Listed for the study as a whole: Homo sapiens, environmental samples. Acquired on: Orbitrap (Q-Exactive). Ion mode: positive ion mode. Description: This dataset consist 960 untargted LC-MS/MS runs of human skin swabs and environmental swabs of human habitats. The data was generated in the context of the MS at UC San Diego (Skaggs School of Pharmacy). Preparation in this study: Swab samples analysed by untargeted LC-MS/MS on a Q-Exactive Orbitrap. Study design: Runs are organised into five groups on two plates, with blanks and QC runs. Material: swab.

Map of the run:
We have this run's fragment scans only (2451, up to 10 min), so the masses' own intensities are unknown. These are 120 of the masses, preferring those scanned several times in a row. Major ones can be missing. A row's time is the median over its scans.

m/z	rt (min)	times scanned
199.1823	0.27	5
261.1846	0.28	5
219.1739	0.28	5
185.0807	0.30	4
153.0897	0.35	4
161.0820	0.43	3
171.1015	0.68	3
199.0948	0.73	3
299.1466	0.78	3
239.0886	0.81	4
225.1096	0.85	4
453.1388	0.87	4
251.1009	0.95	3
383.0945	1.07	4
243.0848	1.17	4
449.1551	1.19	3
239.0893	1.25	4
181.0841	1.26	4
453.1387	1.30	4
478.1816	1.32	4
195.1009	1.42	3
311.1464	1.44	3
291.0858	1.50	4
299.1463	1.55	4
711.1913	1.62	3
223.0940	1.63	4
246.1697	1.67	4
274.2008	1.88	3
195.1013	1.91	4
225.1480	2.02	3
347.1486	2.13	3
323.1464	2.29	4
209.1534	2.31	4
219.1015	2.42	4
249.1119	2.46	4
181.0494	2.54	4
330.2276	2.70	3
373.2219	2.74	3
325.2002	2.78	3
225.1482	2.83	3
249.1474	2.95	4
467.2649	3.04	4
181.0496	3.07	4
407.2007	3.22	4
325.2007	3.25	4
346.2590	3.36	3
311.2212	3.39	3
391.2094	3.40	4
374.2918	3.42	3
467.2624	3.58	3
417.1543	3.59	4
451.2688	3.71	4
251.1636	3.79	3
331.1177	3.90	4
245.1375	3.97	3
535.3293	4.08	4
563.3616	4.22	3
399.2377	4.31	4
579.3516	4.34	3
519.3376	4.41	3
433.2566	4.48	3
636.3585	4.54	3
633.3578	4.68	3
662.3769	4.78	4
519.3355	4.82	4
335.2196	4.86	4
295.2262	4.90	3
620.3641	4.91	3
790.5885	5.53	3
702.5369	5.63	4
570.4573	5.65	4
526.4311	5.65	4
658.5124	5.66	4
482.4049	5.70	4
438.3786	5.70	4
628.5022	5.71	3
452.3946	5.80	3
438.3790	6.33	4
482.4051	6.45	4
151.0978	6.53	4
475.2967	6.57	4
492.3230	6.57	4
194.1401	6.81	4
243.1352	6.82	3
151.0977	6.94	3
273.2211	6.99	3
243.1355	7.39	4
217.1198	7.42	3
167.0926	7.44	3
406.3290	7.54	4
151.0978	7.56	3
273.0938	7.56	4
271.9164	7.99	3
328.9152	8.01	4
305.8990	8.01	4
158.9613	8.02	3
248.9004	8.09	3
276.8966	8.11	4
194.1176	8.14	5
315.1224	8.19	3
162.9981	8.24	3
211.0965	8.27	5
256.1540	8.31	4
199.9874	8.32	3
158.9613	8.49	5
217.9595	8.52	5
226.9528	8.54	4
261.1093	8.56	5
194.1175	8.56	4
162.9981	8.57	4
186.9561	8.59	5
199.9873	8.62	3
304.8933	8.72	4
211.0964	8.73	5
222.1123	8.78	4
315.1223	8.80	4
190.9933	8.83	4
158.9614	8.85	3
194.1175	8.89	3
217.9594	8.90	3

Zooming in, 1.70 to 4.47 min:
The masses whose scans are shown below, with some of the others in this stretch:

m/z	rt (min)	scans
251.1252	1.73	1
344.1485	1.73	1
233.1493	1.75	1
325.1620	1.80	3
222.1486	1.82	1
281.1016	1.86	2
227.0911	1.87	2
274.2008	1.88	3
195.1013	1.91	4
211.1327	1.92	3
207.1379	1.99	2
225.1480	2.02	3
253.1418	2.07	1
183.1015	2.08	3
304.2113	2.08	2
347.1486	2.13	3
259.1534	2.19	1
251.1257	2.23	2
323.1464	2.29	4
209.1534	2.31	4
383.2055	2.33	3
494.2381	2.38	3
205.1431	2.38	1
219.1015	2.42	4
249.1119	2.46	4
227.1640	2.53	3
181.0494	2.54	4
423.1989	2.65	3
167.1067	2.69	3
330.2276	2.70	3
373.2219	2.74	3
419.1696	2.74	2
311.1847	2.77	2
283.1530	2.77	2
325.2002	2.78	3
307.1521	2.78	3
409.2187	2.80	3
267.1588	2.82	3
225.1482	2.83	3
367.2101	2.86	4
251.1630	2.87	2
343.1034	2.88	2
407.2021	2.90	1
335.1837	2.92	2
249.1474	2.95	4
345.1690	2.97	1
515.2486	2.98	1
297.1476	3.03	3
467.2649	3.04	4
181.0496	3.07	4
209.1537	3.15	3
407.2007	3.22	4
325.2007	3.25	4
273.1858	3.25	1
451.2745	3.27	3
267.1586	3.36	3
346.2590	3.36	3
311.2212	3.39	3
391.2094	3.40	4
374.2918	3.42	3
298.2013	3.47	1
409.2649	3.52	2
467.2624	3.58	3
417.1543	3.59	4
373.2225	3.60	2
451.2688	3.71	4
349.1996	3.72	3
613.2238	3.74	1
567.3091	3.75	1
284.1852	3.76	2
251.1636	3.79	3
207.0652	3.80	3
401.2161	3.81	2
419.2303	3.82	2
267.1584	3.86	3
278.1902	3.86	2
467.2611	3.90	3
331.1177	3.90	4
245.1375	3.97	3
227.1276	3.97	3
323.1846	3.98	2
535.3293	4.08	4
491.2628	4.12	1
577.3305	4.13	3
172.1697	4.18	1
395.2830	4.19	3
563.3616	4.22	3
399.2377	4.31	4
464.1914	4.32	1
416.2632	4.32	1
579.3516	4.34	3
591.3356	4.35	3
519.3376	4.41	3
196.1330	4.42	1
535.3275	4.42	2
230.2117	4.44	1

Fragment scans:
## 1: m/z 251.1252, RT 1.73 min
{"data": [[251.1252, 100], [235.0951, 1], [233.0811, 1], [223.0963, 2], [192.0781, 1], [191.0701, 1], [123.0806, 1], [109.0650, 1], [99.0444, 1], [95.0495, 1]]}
Ion C12H20NaO4+, likely [M+Na]+ of C12H20O4; structure open.

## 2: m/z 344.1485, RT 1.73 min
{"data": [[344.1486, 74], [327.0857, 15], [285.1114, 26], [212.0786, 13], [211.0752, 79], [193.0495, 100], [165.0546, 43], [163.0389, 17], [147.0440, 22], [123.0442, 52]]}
Likely calcium adduct ion: CaC13H26N3O5+.

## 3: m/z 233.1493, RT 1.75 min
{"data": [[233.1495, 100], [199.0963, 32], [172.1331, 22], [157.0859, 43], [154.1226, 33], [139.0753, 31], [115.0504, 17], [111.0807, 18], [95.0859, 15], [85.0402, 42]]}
Ion C10H21N2O4+, likely [M+H]+ of C10H20N2O4; structure open.
Assigned peaks:
- 233.1495 C10H21N2O4+ precursor
- 172.1331 C9H18NO2+ (CH3NO2 lost)
- 157.0859 C8H13O3+ (C2H8N2O lost)
- 154.1226 C9H16NO+ (CH5NO3 lost)
- 139.0753 C8H11O2+
- 115.0504 C4H7N2O2+ (C6H14O2 lost)
- 111.0807 C7H11O+ (C3H10N2O3 lost)
- 95.0859 C7H11+ (C3H10N2O4 lost)
- 85.0402 C3H5N2O+ (C7H16O3 lost)

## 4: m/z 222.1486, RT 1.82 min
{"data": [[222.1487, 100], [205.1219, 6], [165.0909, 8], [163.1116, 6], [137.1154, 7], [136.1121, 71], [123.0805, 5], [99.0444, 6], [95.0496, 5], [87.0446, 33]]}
Ion formula C13H20NO2+; adduct and structure open.
Assigned peaks:
- 222.1487 C13H20NO2+ precursor
- 205.1219 C13H17O2+ (NH3 lost)
- 165.0909 C10H13O2+ (C3H7N lost)
- 163.1116 C11H15O+ (C2H5NO lost)
- 136.1121 C9H14N+ (C4H6O2 lost)
- 99.0444 C5H7O2+ (C8H13N lost)
- 95.0496 C6H7O+ (C7H13NO lost)
- 87.0446 C4H7O2+ (C9H13N lost)

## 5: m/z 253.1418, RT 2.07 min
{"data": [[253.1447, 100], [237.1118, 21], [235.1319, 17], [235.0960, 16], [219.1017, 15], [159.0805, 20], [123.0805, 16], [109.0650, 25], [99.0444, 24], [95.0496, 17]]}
Ion formula C14H21O4+; adduct and structure open. Another ion of the same compound would help confirm this.
Assigned peaks:
- 253.1447 C14H21O4+ precursor
- 237.1118 C13H17O4+ (CH4 lost)
- 235.1319 C14H19O3+ (H2O lost)
- 219.1017 C13H15O3+
- 159.0805 C11H11O+
- 109.0650 C7H9O+ (C7H12O3 lost)
- 99.0444 C5H7O2+ (C9H14O2 lost)
- 95.0496 C6H7O+ (C8H14O3 lost)

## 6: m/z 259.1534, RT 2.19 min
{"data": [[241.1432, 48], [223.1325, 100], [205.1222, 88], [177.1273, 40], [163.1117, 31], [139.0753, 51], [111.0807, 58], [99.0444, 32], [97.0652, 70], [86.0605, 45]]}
Ion formula C13H23O5+; adduct and structure open.
Assigned peaks:
- 241.1432 C13H21O4+ (H2O lost)
- 223.1325 C13H19O3+ (2 H2O lost)
- 205.1222 C13H17O2+ (3 H2O lost)
- 177.1273 C12H17O+
- 163.1117 C11H15O+
- 139.0753 C8H11O2+ (C5H12O3 lost)
- 111.0807 C7H11O+ (C6H12O4 lost)
- 99.0444 C5H7O2+ (C8H16O3 lost)
- 97.0652 C6H9O+ (C7H14O4 lost)

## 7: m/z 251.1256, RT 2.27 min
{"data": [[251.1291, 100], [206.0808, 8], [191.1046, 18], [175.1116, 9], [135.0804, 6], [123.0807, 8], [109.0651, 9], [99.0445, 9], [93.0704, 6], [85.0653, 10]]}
Mass differences fit C2H4O2 to 191.1046. By mass alone: 109.0651 C7H9O+, 99.0445 C5H7O2+, 93.0704 C7H9+, 85.0653 C5H9O+. Ranked ion formulas (unconfirmed): C12H20NaO4+, score 0.10.

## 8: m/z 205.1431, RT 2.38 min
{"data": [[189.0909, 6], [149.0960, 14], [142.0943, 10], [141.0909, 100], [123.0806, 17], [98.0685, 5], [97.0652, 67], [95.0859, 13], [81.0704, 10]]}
Ion C10H21O4+, likely [M+H]+ of C10H20O4; structure open.
Assigned peaks:
- 141.0909 C8H13O2+
- 97.0652 C6H9O+
- 95.0859 C7H11+
- 81.0704 C6H9+

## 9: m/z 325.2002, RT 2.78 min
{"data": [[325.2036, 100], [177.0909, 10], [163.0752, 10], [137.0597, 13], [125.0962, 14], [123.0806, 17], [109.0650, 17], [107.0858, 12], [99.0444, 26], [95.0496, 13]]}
Ranked ion formulas (unconfirmed): C18H29O5+, score 0.83. If C18H29O5+: fragment formulas: 177.0909 C11H13O2+, 163.0752 C10H11O2+, 137.0597 C8H9O2+, 109.0650 C7H9O+, 107.0858 C8H11+, 99.0444 C5H7O2+, 95.0496 C6H7O+.

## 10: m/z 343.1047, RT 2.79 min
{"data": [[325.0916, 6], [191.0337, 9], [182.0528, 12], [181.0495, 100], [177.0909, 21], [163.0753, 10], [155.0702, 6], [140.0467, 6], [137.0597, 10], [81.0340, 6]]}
Ranked ion formulas (unconfirmed): C14H20N2O6P+, score 0.72. If right, neutral C14H19N2O6P, [M+H]+. If C14H20N2O6P+: peaks explained: 177.0909 C11H13O2+, 163.0753 C10H11O2+, 155.0702 C8H11O3+, 140.0467 C3H11NO3P+, 137.0597 C8H9O2+, 81.0340 C5H5O+.

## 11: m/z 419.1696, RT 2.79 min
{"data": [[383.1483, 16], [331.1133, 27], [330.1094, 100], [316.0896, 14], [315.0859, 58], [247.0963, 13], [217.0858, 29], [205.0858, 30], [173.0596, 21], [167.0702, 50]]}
Likely syringaresinol, COc1cc(C2OCC3C(c4cc(OC)c(O)c(OC)c4)OCC23)cc(OC)c1O or a close isomer (C22H26O8, [M+H]+).
Structure candidates for C22H26O8 [M+H]+, most likely first:
- syringaresinol, COc1cc(C2OCC3C(c4cc(OC)c(O)c(OC)c4)OCC23)cc(OC)c1O 0.43
- other 0.57
Assigned peaks:
- 383.1483 C22H23O6+ (2 H2O lost)
- 330.1094 C18H18O6+•
- 315.0859 C17H15O6+ (C5H12O2 lost)
- 247.0963 C14H15O4+ (C8H12O4 lost)
- 217.0858 C13H13O3+
- 205.0858 C12H13O3+
- 173.0596 C11H9O2+
- 167.0702 C9H11O3+

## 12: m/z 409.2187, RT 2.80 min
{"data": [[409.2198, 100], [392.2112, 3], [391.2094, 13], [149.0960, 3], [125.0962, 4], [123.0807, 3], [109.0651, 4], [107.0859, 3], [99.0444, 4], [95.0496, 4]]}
Ion C20H34NaO7+, likely [M+Na]+ of C20H34O7; structure open.
Assigned peaks:
- 409.2198 C20H34NaO7+ precursor
- 391.2094 C20H32NaO6+ (H2O lost)
- 109.0651 C7H9O+
- 107.0859 C8H11+
- 99.0444 C5H7O2+
- 95.0496 C6H7O+

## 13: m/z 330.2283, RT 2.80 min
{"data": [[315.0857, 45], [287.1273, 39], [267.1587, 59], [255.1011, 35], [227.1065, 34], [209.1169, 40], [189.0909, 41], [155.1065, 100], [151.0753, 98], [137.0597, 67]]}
Ion C17H32NO5+, likely [M+NH4]+ of C17H28O5; structure open. This scan alone may not settle the call.
Assigned peaks:
- 267.1587 C15H23O4+
- 155.1065 C9H15O2+ (C8H17NO3 lost)
- 151.0753 C9H11O2+
- 137.0597 C8H9O2+

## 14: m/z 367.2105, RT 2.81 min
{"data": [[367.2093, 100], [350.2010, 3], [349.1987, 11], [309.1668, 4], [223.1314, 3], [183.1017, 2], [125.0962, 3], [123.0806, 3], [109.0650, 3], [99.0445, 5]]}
Tentative composition C18H32NaO6+.
Assigned peaks:
- 367.2093 C18H32NaO6+ precursor
- 349.1987 C18H30NaO5+ (H2O lost)
- 309.1668 C15H26NaO5+ (C3H6O lost)
- 223.1314 C11H20NaO3+ (C7H12O3 lost)
- 183.1017 C10H15O3+ (C8H17NaO3 lost)
- 109.0650 C7H9O+
- 99.0445 C5H7O2+

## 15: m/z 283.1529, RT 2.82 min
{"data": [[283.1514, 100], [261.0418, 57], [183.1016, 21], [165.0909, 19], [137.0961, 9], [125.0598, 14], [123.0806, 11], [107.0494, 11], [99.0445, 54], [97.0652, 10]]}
Mass differences fit C6H10O4 to 137.0961. By mass alone: 107.0494 C7H7O+, 99.0445 C5H7O2+, 97.0652 C6H9O+.

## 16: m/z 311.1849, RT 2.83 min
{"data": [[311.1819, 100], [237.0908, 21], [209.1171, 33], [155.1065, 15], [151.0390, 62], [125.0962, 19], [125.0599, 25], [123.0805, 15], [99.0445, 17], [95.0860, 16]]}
Ranked ion formulas (unconfirmed): C17H27O5+, score 0.90. If C17H27O5+: fragment formulas: 209.1171 C12H17O3+, 155.1065 C9H15O2+, 151.0390 C8H7O3+, 125.0599 C7H9O2+, 99.0445 C5H7O2+, 95.0860 C7H11+. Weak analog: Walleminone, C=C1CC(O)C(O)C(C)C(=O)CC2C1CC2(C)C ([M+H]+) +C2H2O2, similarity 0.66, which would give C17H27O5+.

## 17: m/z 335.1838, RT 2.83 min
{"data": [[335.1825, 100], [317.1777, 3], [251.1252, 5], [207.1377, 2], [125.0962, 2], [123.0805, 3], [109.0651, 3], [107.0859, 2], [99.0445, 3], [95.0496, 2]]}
Ion C17H28NaO5+, likely [M+Na]+ of C17H28O5; structure open. This scan alone may not settle the call.
Assigned peaks:
- 335.1825 C17H28NaO5+ precursor
- 251.1252 C12H20NaO4+ (C5H8O lost)
- 207.1377 C13H19O2+ (C4H9NaO3 lost)
- 109.0651 C7H9O+
- 107.0859 C8H11+
- 99.0445 C5H7O2+
- 95.0496 C6H7O+

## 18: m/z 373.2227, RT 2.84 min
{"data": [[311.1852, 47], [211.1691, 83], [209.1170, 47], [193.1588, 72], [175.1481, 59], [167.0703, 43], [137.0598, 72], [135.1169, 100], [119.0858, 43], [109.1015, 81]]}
Ion C19H33O7+, likely [M+H]+ of C19H32O7; structure open. This scan alone may not settle the call.
Assigned peaks:
- 311.1852 C17H27O5+ (C2H6O2 lost)
- 211.1691 C13H23O2+ (C6H10O5 lost)
- 209.1170 C12H17O3+ (C7H16O4 lost)
- 193.1588 C13H21O+ (C6H12O6 lost)
- 175.1481 C13H19+ (C6H14O7 lost)
- 167.0703 C9H11O3+
- 137.0598 C8H9O2+
- 135.1169 C10H15+
- 119.0858 C9H11+
- 109.1015 C8H13+

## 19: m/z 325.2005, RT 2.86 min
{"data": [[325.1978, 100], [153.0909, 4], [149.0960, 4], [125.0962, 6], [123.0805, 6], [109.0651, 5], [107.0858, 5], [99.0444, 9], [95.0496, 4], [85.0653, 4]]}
Ranked ion formulas (unconfirmed): C18H29O5+, score 0.80. If C18H29O5+: assigned product ions: 109.0651 C7H9O+, 107.0858 C8H11+, 99.0444 C5H7O2+, 95.0496 C6H7O+, 85.0653 C5H9O+.

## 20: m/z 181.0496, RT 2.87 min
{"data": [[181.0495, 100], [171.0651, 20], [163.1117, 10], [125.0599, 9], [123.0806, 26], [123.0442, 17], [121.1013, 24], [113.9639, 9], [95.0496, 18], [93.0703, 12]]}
Ion formula C9H9O4+; adduct and structure open.

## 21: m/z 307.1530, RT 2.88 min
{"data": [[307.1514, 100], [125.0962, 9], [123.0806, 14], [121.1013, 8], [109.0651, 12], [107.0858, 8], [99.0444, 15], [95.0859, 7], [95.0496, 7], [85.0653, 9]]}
Ranked ion formulas (unconfirmed): C17H23O5+, score 0.73. If right, neutral C17H22O5, [M+H]+. If C17H23O5+: fragment formulas: 109.0651 C7H9O+, 107.0858 C8H11+, 99.0444 C5H7O2+, 95.0859 C7H11+, 95.0496 C6H7O+, 85.0653 C5H9O+. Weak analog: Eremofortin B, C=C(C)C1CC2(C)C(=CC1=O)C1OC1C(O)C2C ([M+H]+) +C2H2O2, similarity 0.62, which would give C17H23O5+.

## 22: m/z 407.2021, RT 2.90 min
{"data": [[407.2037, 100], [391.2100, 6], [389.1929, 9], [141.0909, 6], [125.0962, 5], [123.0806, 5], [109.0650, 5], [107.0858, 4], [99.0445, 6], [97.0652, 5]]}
Ion C20H32NaO7+, likely [M+Na]+ of C20H32O7; structure open. This scan alone may not settle the call.
Assigned peaks:
- 407.2037 C20H32NaO7+ precursor
- 389.1929 C20H30NaO6+ (H2O lost)
- 141.0909 C8H13O2+
- 109.0650 C7H9O+
- 107.0858 C8H11+
- 99.0445 C5H7O2+
- 97.0652 C6H9O+

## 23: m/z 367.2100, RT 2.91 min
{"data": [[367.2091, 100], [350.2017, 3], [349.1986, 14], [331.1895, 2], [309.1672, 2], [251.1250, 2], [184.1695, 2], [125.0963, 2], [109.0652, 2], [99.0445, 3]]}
Ion C18H32NaO6+, likely [M+Na]+ of C18H32O6; structure open.
Structure candidates for C18H32O6 [M+Na]+, most likely first:
- delta14-9-PhytoF, CCC(O)C=CC(O)C1CC(O)C(CCCCCCCC(=O)O)O1 0.09
- delta10-13-PhytoF, CCC1OC(C(O)C=CC(O)CCCCCCCC(=O)O)CC1O 0.05
- FA 18:2+4O, CCC(O)C1CC(O)C(C=CC(O)CCCCCCCC(=O)O)O1 0.04
- delta14-10-PhytoF, CCC(O)C=CC1OC(C(O)CCCCCCCC(=O)O)CC1O 0.03
- other 0.79
Assigned peaks:
- 367.2091 C18H32NaO6+ precursor
- 349.1986 C18H30NaO5+ (H2O lost)
- 309.1672 C15H26NaO5+ (C3H6O lost)
- 251.1250 C12H20NaO4+ (C6H12O2 lost)
- 109.0652 C7H9O+
- 99.0445 C5H7O2+

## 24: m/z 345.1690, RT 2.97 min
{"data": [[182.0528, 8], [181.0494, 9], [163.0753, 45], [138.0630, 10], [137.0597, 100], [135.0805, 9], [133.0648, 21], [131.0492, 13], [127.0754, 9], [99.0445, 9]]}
Ion C20H25O5+, likely [M+H]+ of C20H24O5; structure open.
Assigned peaks:
- 181.0494 C9H9O4+ (C11H16O lost)
- 163.0753 C10H11O2+ (C10H14O3 lost)
- 137.0597 C8H9O2+
- 133.0648 C9H9O+
- 131.0492 C9H7O+
- 127.0754 C7H11O2+
- 99.0445 C5H7O2+

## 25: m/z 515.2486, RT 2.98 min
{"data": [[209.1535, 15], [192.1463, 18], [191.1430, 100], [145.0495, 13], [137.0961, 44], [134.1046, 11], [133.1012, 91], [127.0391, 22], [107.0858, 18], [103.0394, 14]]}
Ion formula C25H39O11+; adduct and structure open. Likely class: Saccharolipids.
Assigned peaks:
- 209.1535 C13H21O2+
- 191.1430 C13H19O+
- 145.0495 C6H9O4+
- 137.0961 C9H13O+
- 127.0391 C6H7O3+
- 107.0858 C8H11+
- 103.0394 C4H7O3+

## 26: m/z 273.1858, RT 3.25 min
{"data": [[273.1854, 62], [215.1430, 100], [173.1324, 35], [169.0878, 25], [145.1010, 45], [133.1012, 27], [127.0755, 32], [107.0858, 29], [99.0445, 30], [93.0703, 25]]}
Tentative composition C18H25O2+. Another ion of the same compound would help confirm this.
Assigned peaks:
- 273.1854 C18H25O2+ precursor
- 215.1430 C15H19O+ (C3H6O lost)
- 173.1324 C13H17+ (C5H8O2 lost)
- 145.1010 C11H13+ (C7H12O2 lost)
- 127.0755 C7H11O2+ (C11H14 lost)
- 107.0858 C8H11+ (C10H14O2 lost)
- 99.0445 C5H7O2+ (C13H18 lost)
- 93.0703 C7H9+ (C11H16O2 lost)

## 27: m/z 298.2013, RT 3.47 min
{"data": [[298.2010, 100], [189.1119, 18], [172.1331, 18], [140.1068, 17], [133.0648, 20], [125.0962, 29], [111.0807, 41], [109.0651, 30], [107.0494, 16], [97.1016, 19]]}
Ion formula C16H28NO4+; adduct and structure open.
Assigned peaks:
- 298.2010 C16H28NO4+ precursor
- 189.1119 C9H17O4+ (C7H11N lost)
- 172.1331 C9H18NO2+ (C7H10O2 lost)
- 140.1068 C8H14NO+ (C8H14O3 lost)
- 133.0648 C9H9O+
- 111.0807 C7H11O+ (C9H17NO3 lost)
- 109.0651 C7H9O+ (C9H19NO3 lost)
- 107.0494 C7H7O+ (C9H21NO3 lost)
- 97.1016 C7H13+

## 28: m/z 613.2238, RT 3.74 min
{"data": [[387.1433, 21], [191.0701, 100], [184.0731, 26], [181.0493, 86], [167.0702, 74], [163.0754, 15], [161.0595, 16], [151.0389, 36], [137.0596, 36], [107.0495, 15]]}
Tentative composition C32H37O12+.
Assigned peaks:
- 387.1433 C21H23O7+
- 191.0701 C11H11O3+
- 181.0493 C9H9O4+
- 167.0702 C9H11O3+
- 163.0754 C10H11O2+
- 161.0595 C10H9O2+
- 151.0389 C8H7O3+
- 137.0596 C8H9O2+
- 107.0495 C7H7O+

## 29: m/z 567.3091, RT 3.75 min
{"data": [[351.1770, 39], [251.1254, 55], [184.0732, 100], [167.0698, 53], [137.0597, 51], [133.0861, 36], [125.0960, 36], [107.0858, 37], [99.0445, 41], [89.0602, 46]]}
By mass alone: 107.0858 C8H11+, 99.0445 C5H7O2+, 89.0602 C4H9O2+.

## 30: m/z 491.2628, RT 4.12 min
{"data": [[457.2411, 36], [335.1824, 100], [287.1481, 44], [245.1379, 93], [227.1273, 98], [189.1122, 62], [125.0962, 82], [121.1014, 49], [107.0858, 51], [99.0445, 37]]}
By mass alone: 107.0858 C8H11+, 99.0445 C5H7O2+.

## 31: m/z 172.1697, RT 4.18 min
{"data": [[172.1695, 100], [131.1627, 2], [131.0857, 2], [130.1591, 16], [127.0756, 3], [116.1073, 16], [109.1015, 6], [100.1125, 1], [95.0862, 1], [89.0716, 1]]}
Ion C10H22NO+, likely [M+H]+ of C10H21NO; structure open.
Assigned peaks:
- 172.1695 C10H22NO+ precursor
- 130.1591 C8H20N+ (C2H2O lost)
- 116.1073 C6H14NO+ (C4H8 lost)
- 109.1015 C8H13+
- 100.1125 C6H14N+ (C4H8O lost)
- 95.0862 C7H11+

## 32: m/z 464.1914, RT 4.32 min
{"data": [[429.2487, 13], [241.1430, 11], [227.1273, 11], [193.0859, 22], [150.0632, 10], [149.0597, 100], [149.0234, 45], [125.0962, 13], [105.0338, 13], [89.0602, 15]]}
Ion C23H30NO9+, likely [M+NH4]+ of C23H26O9; structure open.
Assigned peaks:
- 241.1430 C13H21O4+
- 227.1273 C12H19O4+
- 193.0859 C11H13O3+
- 149.0597 C9H9O2+
- 149.0234 C8H5O3+
- 105.0338 C7H5O+
- 89.0602 C4H9O2+

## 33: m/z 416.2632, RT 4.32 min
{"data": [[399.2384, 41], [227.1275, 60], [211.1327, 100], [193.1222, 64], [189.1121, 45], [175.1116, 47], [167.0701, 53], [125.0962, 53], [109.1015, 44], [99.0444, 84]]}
Ion C21H38NO7+, likely [M+NH4]+ of C21H34O7; structure open.
Assigned peaks:
- 399.2384 C21H35O7+ (NH3 lost)
- 227.1275 C12H19O4+ (C9H19NO3 lost)
- 211.1327 C12H19O3+
- 193.1222 C12H17O2+
- 189.1121 C9H17O4+
- 175.1116 C12H15O+
- 167.0701 C9H11O3+
- 109.1015 C8H13+
- 99.0444 C5H7O2+

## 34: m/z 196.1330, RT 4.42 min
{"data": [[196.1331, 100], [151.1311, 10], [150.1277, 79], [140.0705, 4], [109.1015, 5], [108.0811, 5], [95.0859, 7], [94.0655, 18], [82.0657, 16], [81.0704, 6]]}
Ion formula C11H18NO2+; adduct and structure open.
Assigned peaks:
- 196.1331 C11H18NO2+ precursor
- 150.1277 C10H16N+ (CH2O2 lost)
- 140.0705 C7H10NO2+ (C4H8 lost)
- 109.1015 C8H13+ (C3H5NO2 lost)
- 108.0811 C7H10N+ (C4H8O2 lost)
- 95.0859 C7H11+ (C4H7NO2 lost)
- 94.0655 C6H8N+ (C5H10O2 lost)
- 82.0657 C5H8N+ (C6H10O2 lost)
- 81.0704 C6H9+ (C5H9NO2 lost)

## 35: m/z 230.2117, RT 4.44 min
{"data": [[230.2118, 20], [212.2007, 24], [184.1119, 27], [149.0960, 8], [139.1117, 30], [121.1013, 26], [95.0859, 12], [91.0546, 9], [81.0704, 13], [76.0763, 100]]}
Ion C13H28NO2+, likely [M+H]+ of C13H27NO2; structure open. Likely class: Fatty Acyls.
Structure candidates for C13H27NO2 [M+H]+, most likely first:
- N-(2-hydroxypropyl)decanamide, CCCCCCCCCC(=O)NCC(C)O 0.38
- other 0.62
Assigned peaks:
- 230.2118 C13H28NO2+ precursor
- 212.2007 C13H26NO+ (H2O lost)
- 95.0859 C7H11+
- 91.0546 C7H7+
- 81.0704 C6H9+
- 76.0763 C3H10NO+ (C10H18O lost)

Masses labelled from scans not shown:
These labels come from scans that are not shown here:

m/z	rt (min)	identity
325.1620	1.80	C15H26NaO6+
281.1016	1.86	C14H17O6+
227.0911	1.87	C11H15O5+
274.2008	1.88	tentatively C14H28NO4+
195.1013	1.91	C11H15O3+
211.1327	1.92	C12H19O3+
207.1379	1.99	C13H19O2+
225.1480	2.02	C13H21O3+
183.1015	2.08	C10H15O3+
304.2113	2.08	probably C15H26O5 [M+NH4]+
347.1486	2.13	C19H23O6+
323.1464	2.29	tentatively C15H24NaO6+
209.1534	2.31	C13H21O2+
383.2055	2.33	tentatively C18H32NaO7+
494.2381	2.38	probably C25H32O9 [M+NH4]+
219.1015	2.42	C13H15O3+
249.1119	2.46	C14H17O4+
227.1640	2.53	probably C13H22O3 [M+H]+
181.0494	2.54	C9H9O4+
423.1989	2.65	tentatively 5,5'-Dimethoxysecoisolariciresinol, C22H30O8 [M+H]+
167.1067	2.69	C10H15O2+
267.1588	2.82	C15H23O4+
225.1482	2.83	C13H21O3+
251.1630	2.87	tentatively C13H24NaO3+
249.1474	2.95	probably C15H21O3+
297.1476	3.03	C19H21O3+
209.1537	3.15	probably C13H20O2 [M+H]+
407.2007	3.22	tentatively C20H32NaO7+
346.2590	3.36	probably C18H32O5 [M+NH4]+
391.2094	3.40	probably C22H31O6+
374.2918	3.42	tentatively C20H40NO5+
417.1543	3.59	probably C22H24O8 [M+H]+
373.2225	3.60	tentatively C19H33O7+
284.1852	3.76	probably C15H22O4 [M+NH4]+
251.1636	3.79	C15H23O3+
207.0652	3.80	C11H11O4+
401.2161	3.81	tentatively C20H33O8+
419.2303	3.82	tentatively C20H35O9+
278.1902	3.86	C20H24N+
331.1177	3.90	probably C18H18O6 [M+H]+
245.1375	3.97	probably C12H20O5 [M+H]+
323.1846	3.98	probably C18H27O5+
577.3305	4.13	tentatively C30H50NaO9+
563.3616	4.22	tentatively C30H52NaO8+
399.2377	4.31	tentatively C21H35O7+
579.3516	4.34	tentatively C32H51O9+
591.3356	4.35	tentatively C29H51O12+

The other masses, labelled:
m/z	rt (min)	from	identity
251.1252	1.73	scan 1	probably C12H20O4 [M+Na]+
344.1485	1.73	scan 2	probably a calcium adduct ion
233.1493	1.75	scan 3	probably C10H20N2O4 [M+H]+
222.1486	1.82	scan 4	C13H20NO2+
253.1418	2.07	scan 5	probably C14H21O4+
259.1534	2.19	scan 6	C13H23O5+
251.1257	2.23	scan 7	no label
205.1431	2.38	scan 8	probably C10H20O4 [M+H]+
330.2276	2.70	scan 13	probably C17H28O5 [M+NH4]+
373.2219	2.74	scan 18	probably C19H32O7 [M+H]+
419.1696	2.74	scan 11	likely syringaresinol or an isomer, C22H26O8 [M+H]+
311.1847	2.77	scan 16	no label
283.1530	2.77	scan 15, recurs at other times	no label (perhaps background, or a peak's tail)
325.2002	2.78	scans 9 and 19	no label
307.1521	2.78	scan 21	no label
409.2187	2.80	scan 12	probably C20H34O7 [M+Na]+
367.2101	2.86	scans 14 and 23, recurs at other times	probably C18H32O6 [M+Na]+ (perhaps background, or a peak's tail)
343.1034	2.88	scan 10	no label
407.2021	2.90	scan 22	probably C20H32O7 [M+Na]+
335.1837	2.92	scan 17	probably C17H28O5 [M+Na]+
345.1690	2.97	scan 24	probably C20H24O5 [M+H]+
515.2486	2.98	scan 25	C25H39O11+
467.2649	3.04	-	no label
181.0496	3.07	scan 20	probably C9H9O4+
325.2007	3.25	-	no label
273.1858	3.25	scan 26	tentatively C18H25O2+
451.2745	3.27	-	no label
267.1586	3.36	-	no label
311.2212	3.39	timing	probably [M+H-H2O]+ of the molecule that gives 346.2590 (C18H32O5)
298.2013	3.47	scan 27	C16H28NO4+
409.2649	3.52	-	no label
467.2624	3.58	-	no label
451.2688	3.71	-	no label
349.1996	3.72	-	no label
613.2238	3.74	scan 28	tentatively C32H37O12+
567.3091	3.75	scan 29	no label
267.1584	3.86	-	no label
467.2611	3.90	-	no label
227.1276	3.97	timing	probably [M+H-H2O]+ of the molecule that gives 245.1375 (C12H20O5)
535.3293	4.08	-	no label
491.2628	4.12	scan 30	no label
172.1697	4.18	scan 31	probably C10H21NO [M+H]+
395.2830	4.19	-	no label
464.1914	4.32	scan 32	probably C23H26O9 [M+NH4]+
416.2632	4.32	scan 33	probably C21H34O7 [M+NH4]+
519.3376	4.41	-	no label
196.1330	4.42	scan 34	C11H18NO2+
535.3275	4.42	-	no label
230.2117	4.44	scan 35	probably C13H27NO2 [M+H]+

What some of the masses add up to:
- At 3.36 min, 2 masses probably come from one molecule, C18H32O5: 346.2590 [M+NH4]+ and 311.2212 [M+H-H2O]+.
- At 3.97 min, 2 masses probably come from one molecule, C12H20O5: 245.1375 [M+H]+ and 227.1276 [M+H-H2O]+.